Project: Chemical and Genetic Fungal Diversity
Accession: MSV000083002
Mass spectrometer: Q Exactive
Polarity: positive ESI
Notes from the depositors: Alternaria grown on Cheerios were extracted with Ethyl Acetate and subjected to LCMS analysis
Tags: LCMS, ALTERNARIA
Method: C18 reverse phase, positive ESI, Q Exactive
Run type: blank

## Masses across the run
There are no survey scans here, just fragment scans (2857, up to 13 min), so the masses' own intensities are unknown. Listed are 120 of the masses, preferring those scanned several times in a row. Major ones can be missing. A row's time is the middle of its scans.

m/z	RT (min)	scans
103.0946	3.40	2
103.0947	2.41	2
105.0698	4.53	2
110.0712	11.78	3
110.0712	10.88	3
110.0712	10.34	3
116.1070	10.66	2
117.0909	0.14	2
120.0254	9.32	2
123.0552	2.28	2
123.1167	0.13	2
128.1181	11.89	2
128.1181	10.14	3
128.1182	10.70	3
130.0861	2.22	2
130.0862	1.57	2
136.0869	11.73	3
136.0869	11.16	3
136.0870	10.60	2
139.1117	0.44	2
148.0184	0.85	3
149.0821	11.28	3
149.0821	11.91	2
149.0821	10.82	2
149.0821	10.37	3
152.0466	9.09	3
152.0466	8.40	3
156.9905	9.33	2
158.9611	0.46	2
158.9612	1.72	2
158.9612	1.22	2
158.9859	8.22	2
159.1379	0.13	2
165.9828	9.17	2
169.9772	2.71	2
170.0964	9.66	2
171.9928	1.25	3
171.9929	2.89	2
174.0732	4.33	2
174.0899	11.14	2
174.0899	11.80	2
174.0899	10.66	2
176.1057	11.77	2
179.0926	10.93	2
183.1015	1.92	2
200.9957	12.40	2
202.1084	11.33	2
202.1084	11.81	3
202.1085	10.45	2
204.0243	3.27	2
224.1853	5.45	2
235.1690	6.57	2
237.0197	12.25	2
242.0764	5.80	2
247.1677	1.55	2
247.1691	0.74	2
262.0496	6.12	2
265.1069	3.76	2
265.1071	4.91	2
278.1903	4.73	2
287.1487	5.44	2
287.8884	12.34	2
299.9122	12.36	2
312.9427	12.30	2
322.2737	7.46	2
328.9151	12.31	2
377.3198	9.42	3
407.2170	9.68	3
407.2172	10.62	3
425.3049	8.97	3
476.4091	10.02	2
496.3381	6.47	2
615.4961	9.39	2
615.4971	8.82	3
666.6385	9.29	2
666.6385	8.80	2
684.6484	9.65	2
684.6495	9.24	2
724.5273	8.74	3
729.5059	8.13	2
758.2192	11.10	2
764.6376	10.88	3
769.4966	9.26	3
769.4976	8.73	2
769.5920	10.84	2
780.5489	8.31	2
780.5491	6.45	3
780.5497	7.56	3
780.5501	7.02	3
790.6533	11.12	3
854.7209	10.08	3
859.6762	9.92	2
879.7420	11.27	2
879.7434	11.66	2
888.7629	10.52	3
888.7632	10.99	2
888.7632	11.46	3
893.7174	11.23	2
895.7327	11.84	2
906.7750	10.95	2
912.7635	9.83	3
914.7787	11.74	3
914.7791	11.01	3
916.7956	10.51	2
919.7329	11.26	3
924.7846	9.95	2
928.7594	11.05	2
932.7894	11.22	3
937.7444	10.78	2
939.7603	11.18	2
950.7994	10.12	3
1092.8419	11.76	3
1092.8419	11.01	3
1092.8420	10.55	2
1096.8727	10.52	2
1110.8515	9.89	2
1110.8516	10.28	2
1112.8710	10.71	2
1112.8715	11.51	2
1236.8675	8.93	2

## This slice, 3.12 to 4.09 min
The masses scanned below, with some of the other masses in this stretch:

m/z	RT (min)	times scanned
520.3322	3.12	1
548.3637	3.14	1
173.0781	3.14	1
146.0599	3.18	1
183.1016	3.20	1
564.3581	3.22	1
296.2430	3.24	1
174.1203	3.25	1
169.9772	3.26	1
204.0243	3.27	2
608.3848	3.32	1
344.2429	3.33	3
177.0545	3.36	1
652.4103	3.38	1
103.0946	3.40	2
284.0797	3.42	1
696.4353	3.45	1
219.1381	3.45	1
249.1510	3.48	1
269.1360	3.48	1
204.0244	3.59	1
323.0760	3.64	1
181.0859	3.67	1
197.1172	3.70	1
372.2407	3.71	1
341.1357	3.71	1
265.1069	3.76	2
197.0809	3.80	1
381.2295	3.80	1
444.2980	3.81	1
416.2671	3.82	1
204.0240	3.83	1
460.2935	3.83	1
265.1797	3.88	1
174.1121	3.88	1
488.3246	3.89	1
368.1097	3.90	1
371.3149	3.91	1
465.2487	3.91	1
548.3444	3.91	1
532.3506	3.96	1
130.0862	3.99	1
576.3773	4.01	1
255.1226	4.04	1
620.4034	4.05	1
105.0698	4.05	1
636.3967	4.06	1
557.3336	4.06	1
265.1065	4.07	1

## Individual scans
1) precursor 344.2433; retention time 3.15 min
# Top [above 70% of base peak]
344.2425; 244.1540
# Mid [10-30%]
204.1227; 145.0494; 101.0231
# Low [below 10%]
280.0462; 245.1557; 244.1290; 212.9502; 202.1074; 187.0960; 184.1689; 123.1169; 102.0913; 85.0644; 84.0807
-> C18H34NO5+; most likely C18H33NO5 as [M+H]+. No structure assigned. Class: Fatty Acyls.
Ranked candidates for C18H33NO5 [M+H]+:
- CC(C)OC(=O)CCC(=O)OCCN1C(C)(C)CC(O)CC1(C)C (in silico) 8%
- COC(C)C(=O)CCC(=O)OCCN1C(C)(C)CC(O)CC1(C)C 6%
- CCCOC(=O)CCC(=O)OCCN1C(C)(C)CC(O)CC1(C)C (in silico) 4%
- none of these 82%
Peak formulas, by exact mass:
- 344.2425 C18H34NO5+ precursor
- 244.1540 C12H22NO4+ (loss of C6H12O)
- 204.1227 C9H18NO4+ (loss of C9H16O)
- 202.1074 C9H16NO4+ (loss of C9H18O)
- 187.0960 C9H15O4+ (loss of C9H19NO)
- 145.0494 C6H9O4+ (loss of C12H25NO)
- 102.0913 C5H12NO+
- 101.0231 C4H5O3+
- 85.0644 C5H9O+

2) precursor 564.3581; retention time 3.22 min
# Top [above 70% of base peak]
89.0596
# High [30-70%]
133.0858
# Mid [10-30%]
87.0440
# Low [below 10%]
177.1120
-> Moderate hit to dodecaethylene glycol, OCCOCCOCCOCCOCCOCCOCCOCCOCCOCCOCCOCCO; C24H50O13 as [M+NH4]+. The formula is firmer than the structure. Belongs to Organooxygen compounds.
Peak formulas, by exact mass:
- 177.1120 C8H17O4+
- 133.0858 C6H13O3+
- 89.0596 C4H9O2+
- 87.0440 C4H7O2+

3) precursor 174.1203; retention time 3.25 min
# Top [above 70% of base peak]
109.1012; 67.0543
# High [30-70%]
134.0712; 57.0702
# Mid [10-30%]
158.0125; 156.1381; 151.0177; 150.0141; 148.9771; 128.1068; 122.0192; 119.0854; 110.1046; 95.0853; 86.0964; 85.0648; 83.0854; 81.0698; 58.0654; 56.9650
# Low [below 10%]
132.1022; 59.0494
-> No confident formula. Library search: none.

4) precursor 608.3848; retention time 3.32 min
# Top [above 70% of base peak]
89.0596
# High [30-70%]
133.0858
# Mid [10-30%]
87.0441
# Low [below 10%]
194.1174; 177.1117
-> Tentative: HO-PEG13-OH (C26H54O14, [M+NH4]+), C(O)COCCOCCOCCOCCOCCOCCOCCOCCOCCOCCOCCOCCO, or a close isomer.
Peak formulas, by exact mass:
- 177.1117 C8H17O4+
- 133.0858 C6H13O3+
- 89.0596 C4H9O2+
- 87.0441 C4H7O2+

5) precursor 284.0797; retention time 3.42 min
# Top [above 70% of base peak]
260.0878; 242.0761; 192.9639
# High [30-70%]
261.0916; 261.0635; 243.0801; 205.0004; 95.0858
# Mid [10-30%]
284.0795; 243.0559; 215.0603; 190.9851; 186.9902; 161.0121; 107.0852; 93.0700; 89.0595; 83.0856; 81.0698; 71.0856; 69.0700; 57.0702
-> Fragments with one fitting formula: 107.0852 C8H11+, 95.0858 C7H11+, 93.0700 C7H9+, 89.0595 C4H9O2+, 83.0856 C6H11+, 81.0698 C6H9+, 71.0856 C5H11+, 69.0700 C5H9+, 57.0702 C4H9+. Commonly read as 89.0595 (polyethylene glycol unit), though other structures fit. No confident formula. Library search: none.

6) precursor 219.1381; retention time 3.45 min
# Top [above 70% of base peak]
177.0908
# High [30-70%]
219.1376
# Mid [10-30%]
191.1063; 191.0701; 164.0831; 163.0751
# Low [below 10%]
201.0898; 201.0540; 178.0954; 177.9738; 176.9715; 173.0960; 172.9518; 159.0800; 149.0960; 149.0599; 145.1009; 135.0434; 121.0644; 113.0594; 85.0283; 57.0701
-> Ion formula C14H19O2+; adduct and structure open.
Ranked candidates for C14H18O2 [M+H]+:
- 2,2,7,7-tetramethyl-3,6-dihydrofuro[3,2-g][1]benzofuran, CC1(C)Cc2ccc3c(c2O1)OC(C)(C)C3 12%
- 3,8-dimethyl-2,3,4,7,8,9-hexahydropyrano[2,3-g]chromene, CC1COc2cc3c(cc2C1)OCC(C)C3 5%
- 2,2-dimethyl-7-(2-methylprop-2-enoxy)-3H-1-benzofuran, C=C(C)COc1cccc2c1OC(C)(C)C2 4%
- none of these 79%
Peak formulas, by exact mass:
- 219.1376 C14H19O2+ precursor
- 191.1063 C12H15O2+ (loss of C2H4)
- 177.0908 C11H13O2+ (loss of C3H6)
- 164.0831 C10H12O2+•
- 163.0751 C10H11O2+ (loss of C4H8)
- 159.0800 C11H11O+ (loss of C3H8O)
- 149.0960 C10H13O+ (loss of C4H6O)
- 145.1009 C11H13+ (loss of C3H6O2)
- 121.0644 C8H9O+ (loss of C6H10O)
- 113.0594 C6H9O2+ (loss of C8H10)
- 85.0283 C4H5O2+ (loss of C10H14)
- 57.0701 C4H9+ (loss of C10H10O2)

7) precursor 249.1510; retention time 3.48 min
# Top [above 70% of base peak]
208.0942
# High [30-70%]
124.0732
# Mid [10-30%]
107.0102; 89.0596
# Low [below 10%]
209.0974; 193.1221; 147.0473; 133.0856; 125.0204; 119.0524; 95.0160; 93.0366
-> Fragments with one fitting formula: 133.0856 C6H13O3+, 89.0596 C4H9O2+. No confident formula. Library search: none.

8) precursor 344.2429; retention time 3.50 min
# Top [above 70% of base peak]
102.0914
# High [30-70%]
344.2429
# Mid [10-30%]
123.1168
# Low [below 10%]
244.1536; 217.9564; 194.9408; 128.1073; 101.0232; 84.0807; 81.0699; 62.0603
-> C18H34NO5+; most likely C18H33NO5 as [M+H]+. No structure assigned. Class: Fatty Acyls.
Ranked candidates for C18H33NO5 [M+H]+:
- CCCOC(=O)CCC(=O)OC1CC(C)(C)N(CCO)C(C)(C)C1 (in silico) 7%
- CC(C)OC(=O)CCC(=O)OC1CC(C)(C)N(CCO)C(C)(C)C1 (in silico) 4%
- none of these 89%
Peak formulas, by exact mass:
- 344.2429 C18H34NO5+ precursor
- 244.1536 C12H22NO4+ (loss of C6H12O)
- 123.1168 C9H15+
- 102.0914 C5H12NO+
- 101.0232 C4H5O3+
- 81.0699 C6H9+
- 62.0603 C2H8NO+

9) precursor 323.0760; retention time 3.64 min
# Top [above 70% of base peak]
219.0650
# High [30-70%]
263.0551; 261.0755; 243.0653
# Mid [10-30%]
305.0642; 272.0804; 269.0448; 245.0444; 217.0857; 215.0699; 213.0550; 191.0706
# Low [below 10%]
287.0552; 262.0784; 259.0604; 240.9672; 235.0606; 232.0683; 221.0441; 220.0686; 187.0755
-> C15H15O8+; most likely C15H14O8 as [M+H]+. No structure assigned.
Ranked candidates for C15H14O8 [M+H]+:
- COc1cc(O)c(C(=O)O)c(C2=CC(=O)OC2(C)CC(=O)O)c1 32%
- COc1cc(O)c2c(c1)C1(CC(=O)O)OC(=O)CC1(C)OC2=O 8%
- COc1cc(O)c2c(c1)C(=CC(=O)O)C(C)(CC(=O)O)OC2=O 6%
- none of these 54%
Peak formulas, by exact mass:
- 287.0552 C15H11O6+ (loss of 2 H2O)
- 269.0448 C15H9O5+ (loss of 3 H2O)
- 263.0551 C13H11O6+ (loss of C2H4O2)
- 261.0755 C14H13O5+ (loss of CH2O3)
- 259.0604 C14H11O5+ (loss of CH2O2 + H2O)
- 245.0444 C13H9O5+ (loss of C2H6O3)
- 243.0653 C14H11O4+ (loss of CH4O4)
- 235.0606 C12H11O5+ (loss of C3H4O3)
- 221.0441 C11H9O5+ (loss of C4H6O3)
- 219.0650 C12H11O4+ (loss of C3H4O4)
- 217.0857 C13H13O3+ (loss of C2H2O5)
- 215.0699 C13H11O3+ (loss of C2H4O5)
- 213.0550 C13H9O3+ (loss of C2H6O5)
- 191.0706 C11H11O3+ (loss of C4H4O5)
- 187.0755 C12H11O2+ (loss of C3H4O6)

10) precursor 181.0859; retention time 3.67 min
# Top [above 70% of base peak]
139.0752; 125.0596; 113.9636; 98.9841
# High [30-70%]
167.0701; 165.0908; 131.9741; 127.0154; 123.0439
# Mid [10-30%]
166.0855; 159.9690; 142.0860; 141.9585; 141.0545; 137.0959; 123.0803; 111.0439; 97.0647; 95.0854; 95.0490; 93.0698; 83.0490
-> Ion formula C10H13O3+; adduct and structure open.
Peak formulas, by exact mass:
- 167.0701 C9H11O3+ (loss of CH2)
- 141.0545 C7H9O3+ (loss of C3H4)
- 139.0752 C8H11O2+ (loss of C2H2O)
- 137.0959 C9H13O+ (loss of CO2)
- 125.0596 C7H9O2+ (loss of C3H4O)
- 123.0803 C8H11O+ (loss of C2H2O2)
- 123.0439 C7H7O2+ (loss of C3H6O)
- 111.0439 C6H7O2+ (loss of C4H6O)
- 97.0647 C6H9O+ (loss of C4H4O2)
- 95.0854 C7H11+ (loss of C3H2O3)
- 95.0490 C6H7O+ (loss of C4H6O2)
- 93.0698 C7H9+ (loss of C3H4O3)
- 83.0490 C5H7O+ (loss of C5H6O2)

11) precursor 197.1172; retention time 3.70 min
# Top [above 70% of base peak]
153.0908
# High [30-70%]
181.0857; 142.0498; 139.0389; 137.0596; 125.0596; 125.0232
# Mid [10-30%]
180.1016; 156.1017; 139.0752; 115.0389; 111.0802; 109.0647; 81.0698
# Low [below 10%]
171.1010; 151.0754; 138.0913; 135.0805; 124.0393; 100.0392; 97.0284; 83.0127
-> C11H17O3+; most likely C11H16O3 as [M+H]+. No structure assigned.
Peak formulas, by exact mass:
- 181.0857 C10H13O3+ (loss of CH4)
- 171.1010 C9H15O3+ (loss of C2H2)
- 153.0908 C9H13O2+ (loss of C2H4O)
- 151.0754 C9H11O2+ (loss of C2H6O)
- 139.0752 C8H11O2+ (loss of C3H6O)
- 139.0389 C7H7O3+ (loss of C4H10)
- 137.0596 C8H9O2+ (loss of C3H8O)
- 135.0805 C9H11O+ (loss of C2H6O2)
- 125.0596 C7H9O2+ (loss of C4H8O)
- 125.0232 C6H5O3+ (loss of C5H12)
- 115.0389 C5H7O3+ (loss of C6H10)
- 111.0802 C7H11O+ (loss of C4H6O2)
- 109.0647 C7H9O+ (loss of C4H8O2)
- 97.0284 C5H5O2+ (loss of C6H12O)
- 83.0127 C4H3O2+ (loss of C7H14O)
- 81.0698 C6H9+ (loss of C5H8O3)

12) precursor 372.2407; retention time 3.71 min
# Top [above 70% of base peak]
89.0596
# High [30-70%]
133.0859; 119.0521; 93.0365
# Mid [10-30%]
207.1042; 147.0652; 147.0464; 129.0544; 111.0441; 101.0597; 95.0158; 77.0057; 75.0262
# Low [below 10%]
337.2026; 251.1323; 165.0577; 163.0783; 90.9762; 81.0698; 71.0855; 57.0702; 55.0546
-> Fragments with one fitting formula: 147.0652 C6H11O4+, 133.0859 C6H13O3+, 129.0544 C6H9O3+, 111.0441 C6H7O2+, 101.0597 C5H9O2+, 89.0596 C4H9O2+, 71.0855 C5H11+. Commonly read as 133.0859 (polyethylene glycol unit), 89.0596 (polyethylene glycol unit), though other structures fit. No confident formula. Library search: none.

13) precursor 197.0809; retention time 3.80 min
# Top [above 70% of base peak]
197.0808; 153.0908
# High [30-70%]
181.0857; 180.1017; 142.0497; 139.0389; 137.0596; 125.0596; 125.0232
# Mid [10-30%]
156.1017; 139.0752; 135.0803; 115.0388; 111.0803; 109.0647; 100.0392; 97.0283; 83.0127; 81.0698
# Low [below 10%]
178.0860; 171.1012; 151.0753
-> Ion formula C10H13O4+; adduct and structure open.
Peak formulas, by exact mass:
- 197.0808 C10H13O4+ precursor
- 153.0908 C9H13O2+ (loss of CO2)
- 151.0753 C9H11O2+ (loss of CH2O2)
- 139.0752 C8H11O2+ (loss of C2H2O2)
- 139.0389 C7H7O3+ (loss of C3H6O)
- 137.0596 C8H9O2+ (loss of C2H4O2)
- 135.0803 C9H11O+ (loss of CH2O3)
- 125.0596 C7H9O2+ (loss of C3H4O2)
- 125.0232 C6H5O3+ (loss of C4H8O)
- 115.0388 C5H7O3+ (loss of C5H6O)
- 111.0803 C7H11O+ (loss of C3H2O3)
- 109.0647 C7H9O+ (loss of C3H4O3)
- 97.0283 C5H5O2+ (loss of C5H8O2)
- 83.0127 C4H3O2+ (loss of C6H10O2)
- 81.0698 C6H9+ (loss of C4H4O4)

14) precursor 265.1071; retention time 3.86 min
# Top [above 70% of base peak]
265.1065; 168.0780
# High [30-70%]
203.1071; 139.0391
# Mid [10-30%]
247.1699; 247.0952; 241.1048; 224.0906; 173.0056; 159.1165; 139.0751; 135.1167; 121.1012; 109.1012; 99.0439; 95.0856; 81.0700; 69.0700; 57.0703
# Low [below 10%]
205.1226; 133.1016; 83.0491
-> Ion formula C14H17O5+; adduct and structure open.
Peak formulas, by exact mass:
- 265.1065 C14H17O5+ precursor
- 203.1071 C13H15O2+ (loss of CH2O3)
- 168.0780 C9H12O3+•
- 159.1165 C12H15+ (loss of C2H2O5)
- 139.0751 C8H11O2+ (loss of C6H6O3)
- 139.0391 C7H7O3+ (loss of C7H10O2)
- 135.1167 C10H15+ (loss of C4H2O5)
- 133.1016 C10H13+ (loss of C4H4O5)
- 121.1012 C9H13+ (loss of C5H4O5)
- 109.1012 C8H13+ (loss of C6H4O5)
- 99.0439 C5H7O2+ (loss of C9H10O3)
- 95.0856 C7H11+ (loss of C7H6O5)
- 83.0491 C5H7O+ (loss of C9H10O4)
- 81.0700 C6H9+ (loss of C8H8O5)
- 69.0700 C5H9+ (loss of C9H8O5)
- 57.0703 C4H9+

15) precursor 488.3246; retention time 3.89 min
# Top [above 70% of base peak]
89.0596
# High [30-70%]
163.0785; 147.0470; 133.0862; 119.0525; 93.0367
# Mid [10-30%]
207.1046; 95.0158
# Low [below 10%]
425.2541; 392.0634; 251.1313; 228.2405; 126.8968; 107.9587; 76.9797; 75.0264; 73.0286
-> Fragments with one fitting formula: 133.0862 C6H13O3+, 89.0596 C4H9O2+, 73.0286 C3H5O2+. Commonly read as 133.0862 (polyethylene glycol unit), 89.0596 (polyethylene glycol unit), though other structures fit. No confident formula. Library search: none.

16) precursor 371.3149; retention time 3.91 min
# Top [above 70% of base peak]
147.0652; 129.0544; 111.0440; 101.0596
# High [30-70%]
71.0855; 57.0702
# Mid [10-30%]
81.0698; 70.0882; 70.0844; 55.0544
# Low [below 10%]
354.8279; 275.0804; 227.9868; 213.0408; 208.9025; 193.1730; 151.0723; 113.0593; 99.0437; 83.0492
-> [M+H]+, C22H42O4, CCCCC(CC)COC(=O)CCCCC(=O)OCC(CC)CCCC, Di(2-ethylhexyl) adipate [level 2]. Belongs to Lipids and lipid-like molecules / Fatty Acyls.
Peak formulas, by exact mass:
- 147.0652 C6H11O4+
- 129.0544 C6H9O3+
- 111.0440 C6H7O2+
- 101.0596 C5H9O2+
- 83.0492 C5H7O+
- 71.0855 C5H11+
- 57.0702 C4H9+ from *CCCC
- 55.0544 C4H7+

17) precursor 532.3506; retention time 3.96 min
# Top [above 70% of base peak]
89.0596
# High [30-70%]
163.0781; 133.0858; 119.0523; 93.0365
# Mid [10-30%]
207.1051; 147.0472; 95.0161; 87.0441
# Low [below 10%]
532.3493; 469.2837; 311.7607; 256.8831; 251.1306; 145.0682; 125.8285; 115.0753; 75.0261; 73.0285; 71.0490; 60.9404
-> Fragments with one fitting formula: 133.0858 C6H13O3+, 89.0596 C4H9O2+, 87.0441 C4H7O2+, 73.0285 C3H5O2+. Commonly read as 133.0858 (polyethylene glycol unit), 89.0596 (polyethylene glycol unit), though other structures fit. No confident formula. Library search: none.

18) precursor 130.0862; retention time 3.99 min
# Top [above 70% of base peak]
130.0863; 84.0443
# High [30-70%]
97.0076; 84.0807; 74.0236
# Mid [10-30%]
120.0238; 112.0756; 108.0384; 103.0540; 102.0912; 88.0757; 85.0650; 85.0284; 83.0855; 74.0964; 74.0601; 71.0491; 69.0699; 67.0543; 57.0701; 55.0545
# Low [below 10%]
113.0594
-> Ion formula C6H12NO2+; adduct and structure open. Class: Carboxylic acids and derivatives.
Ranked candidates for C6H13NO3 [M+H-H2O]+:
- CC(C)C(O)C(N)C(=O)O 6%
- Hydroxyisoleucine, CC(O)C(C)C(N)C(=O)O 4%
- none of these 90%
Peak formulas, by exact mass:
- 130.0863 C6H12NO2+ precursor
- 113.0594 C6H9O2+ (loss of NH3)
- 112.0756 C6H10NO+ (loss of H2O)
- 102.0912 C5H12NO+ (loss of CO)
- 88.0757 C4H10NO+ (loss of C2H2O)
- 85.0650 C5H9O+ (loss of CH3NO)
- 85.0284 C4H5O2+ (loss of C2H7N)
- 84.0807 C5H10N+ (loss of CH2O2)
- 84.0443 C4H6NO+ (loss of C2H6O)
- 74.0964 C4H12N+ (loss of C2O2)
- 74.0601 C3H8NO+ (loss of C3H4O)
- 74.0236 C2H4NO2+ (loss of C4H8)
- 71.0491 C4H7O+ (loss of C2H5NO)
- 69.0699 C5H9+ (loss of CH3NO2)
- 67.0543 C5H7+ (loss of CH5NO2)
- 57.0701 C4H9+ (loss of C2H3NO2)
- 55.0545 C4H7+ (loss of C2H5NO2)

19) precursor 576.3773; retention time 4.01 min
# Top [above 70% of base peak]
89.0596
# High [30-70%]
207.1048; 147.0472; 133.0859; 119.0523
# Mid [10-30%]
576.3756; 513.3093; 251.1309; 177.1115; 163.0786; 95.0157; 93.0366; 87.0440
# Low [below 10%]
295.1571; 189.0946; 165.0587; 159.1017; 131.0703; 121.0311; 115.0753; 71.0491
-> Fragments with one fitting formula: 133.0859 C6H13O3+, 115.0753 C6H11O2+, 89.0596 C4H9O2+, 87.0440 C4H7O2+. Commonly read as 133.0859 (polyethylene glycol unit), 89.0596 (polyethylene glycol unit), though other structures fit. No confident formula. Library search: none.

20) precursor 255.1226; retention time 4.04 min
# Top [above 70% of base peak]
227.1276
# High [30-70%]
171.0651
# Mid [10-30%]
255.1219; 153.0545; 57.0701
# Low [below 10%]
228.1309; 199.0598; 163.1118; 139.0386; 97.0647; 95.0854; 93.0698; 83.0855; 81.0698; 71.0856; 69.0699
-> Tentative composition C13H19O5+.
Peak formulas, by exact mass:
- 255.1219 C13H19O5+ precursor
- 227.1276 C12H19O4+ (loss of CO)
- 199.0598 C9H11O5+ (loss of C4H8)
- 171.0651 C8H11O4+ (loss of C5H8O)
- 153.0545 C8H9O3+ (loss of C5H10O2)
- 139.0386 C7H7O3+ (loss of C6H12O2)
- 81.0698 C6H9+ (loss of C7H10O5)
- 57.0701 C4H9+ (loss of C9H10O5)

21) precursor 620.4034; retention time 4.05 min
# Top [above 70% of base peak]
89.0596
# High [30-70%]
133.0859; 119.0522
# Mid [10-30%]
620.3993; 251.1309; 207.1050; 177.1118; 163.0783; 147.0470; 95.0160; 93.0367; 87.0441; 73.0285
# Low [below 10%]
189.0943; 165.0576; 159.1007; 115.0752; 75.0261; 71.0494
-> Tentative composition C28H62NO11S+. This spectrum alone may not be enough to confirm it.
Ranked candidates for C28H58O11S [M+NH4]+:
- CCCCCCCCCCCCCCOCCOCCOCCOCCOCCOCCOCCOS(=O)(=O)O 32%
- none of these 68%
Peak formulas, by exact mass:
- 620.3993 C28H62NO11S+ precursor
- 251.1309 C11H23O4S+
- 207.1050 C9H19O3S+
- 189.0943 C9H17O2S+
- 177.1118 C8H17O4+
- 165.0576 C6H13O3S+
- 163.0783 C7H15O2S+
- 147.0470 C6H11O2S+
- 133.0859 C6H13O3+
- 119.0522 C5H11OS+
- 115.0752 C6H11O2+
- 95.0160 C2H7O2S+
- 93.0367 C3H9OS+
- 89.0596 C4H9O2+
- 87.0441 C4H7O2+
- 75.0261 C3H7S+
- 73.0285 C3H5O2+

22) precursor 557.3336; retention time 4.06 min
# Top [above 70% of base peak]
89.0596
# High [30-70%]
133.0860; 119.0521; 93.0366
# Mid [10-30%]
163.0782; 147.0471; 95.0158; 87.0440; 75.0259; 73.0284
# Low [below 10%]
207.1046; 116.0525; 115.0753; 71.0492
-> Fragments with one fitting formula: 133.0860 C6H13O3+, 115.0753 C6H11O2+, 89.0596 C4H9O2+, 87.0440 C4H7O2+, 73.0284 C3H5O2+, 71.0492 C4H7O+. Commonly read as 133.0860 (polyethylene glycol unit), 89.0596 (polyethylene glycol unit), though other structures fit. No confident formula. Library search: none.

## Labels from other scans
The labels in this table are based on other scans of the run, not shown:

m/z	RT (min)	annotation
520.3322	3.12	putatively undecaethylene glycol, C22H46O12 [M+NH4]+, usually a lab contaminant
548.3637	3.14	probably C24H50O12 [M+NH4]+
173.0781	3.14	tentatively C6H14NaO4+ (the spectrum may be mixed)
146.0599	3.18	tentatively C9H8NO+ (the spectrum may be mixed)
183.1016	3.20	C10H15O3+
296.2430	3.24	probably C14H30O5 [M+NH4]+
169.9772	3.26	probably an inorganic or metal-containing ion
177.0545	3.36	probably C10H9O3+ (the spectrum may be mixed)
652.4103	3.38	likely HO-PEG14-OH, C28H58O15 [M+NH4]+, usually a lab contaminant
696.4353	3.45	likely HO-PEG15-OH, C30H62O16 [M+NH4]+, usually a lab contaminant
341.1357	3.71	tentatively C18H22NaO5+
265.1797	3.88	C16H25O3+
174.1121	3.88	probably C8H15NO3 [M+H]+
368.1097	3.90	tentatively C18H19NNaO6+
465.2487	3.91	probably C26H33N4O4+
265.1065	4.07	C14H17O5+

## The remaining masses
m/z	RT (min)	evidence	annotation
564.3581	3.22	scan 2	tentatively dodecaethylene glycol or an isomer, C24H50O13 [M+NH4]+, usually a lab contaminant
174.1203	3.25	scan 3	unlabelled
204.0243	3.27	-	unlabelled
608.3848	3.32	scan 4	tentatively HO-PEG13-OH or an isomer, C26H54O14 [M+NH4]+, usually a lab contaminant
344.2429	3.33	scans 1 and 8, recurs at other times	probably C18H33NO5 [M+H]+ (perhaps background, or a peak's tail)
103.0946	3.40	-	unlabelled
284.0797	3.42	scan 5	unlabelled
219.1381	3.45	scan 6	C14H19O2+
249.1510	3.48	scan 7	unlabelled
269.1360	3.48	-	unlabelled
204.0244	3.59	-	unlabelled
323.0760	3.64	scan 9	probably C15H14O8 [M+H]+
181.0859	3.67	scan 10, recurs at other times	C10H13O3+ (perhaps background, or a peak's tail)
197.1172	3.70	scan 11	probably C11H16O3 [M+H]+
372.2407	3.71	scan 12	unlabelled
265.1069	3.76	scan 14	C14H17O5+
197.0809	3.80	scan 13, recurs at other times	C10H13O4+ (perhaps background, or a peak's tail)
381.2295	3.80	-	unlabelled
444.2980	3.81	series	probably a PEG-type polymer or detergent, one of a series 44.026 Da apart in neutral mass
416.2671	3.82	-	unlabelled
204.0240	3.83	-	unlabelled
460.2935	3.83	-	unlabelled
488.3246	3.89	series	probably a PEG-type polymer or detergent, one of a series 44.026 Da apart in neutral mass
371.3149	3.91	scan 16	putatively Di(2-ethylhexyl) adipate, C22H42O4 [M+H]+, usually a lab contaminant
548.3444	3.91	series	probably a PEG-type polymer or detergent, one of a series 44.026 Da apart in neutral mass
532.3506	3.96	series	probably a PEG-type polymer or detergent, one of a series 44.026 Da apart in neutral mass
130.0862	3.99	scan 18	C6H12NO2+
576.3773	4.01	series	probably a PEG-type polymer or detergent, one of a series 44.026 Da apart in neutral mass
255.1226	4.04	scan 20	tentatively C13H19O5+
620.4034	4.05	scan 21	tentatively C28H62NO11S+, in a PEG-type series, so probably a contaminant
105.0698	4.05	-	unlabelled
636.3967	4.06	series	probably a PEG-type polymer or detergent, one of a series 44.026 Da apart in neutral mass
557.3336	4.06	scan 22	unlabelled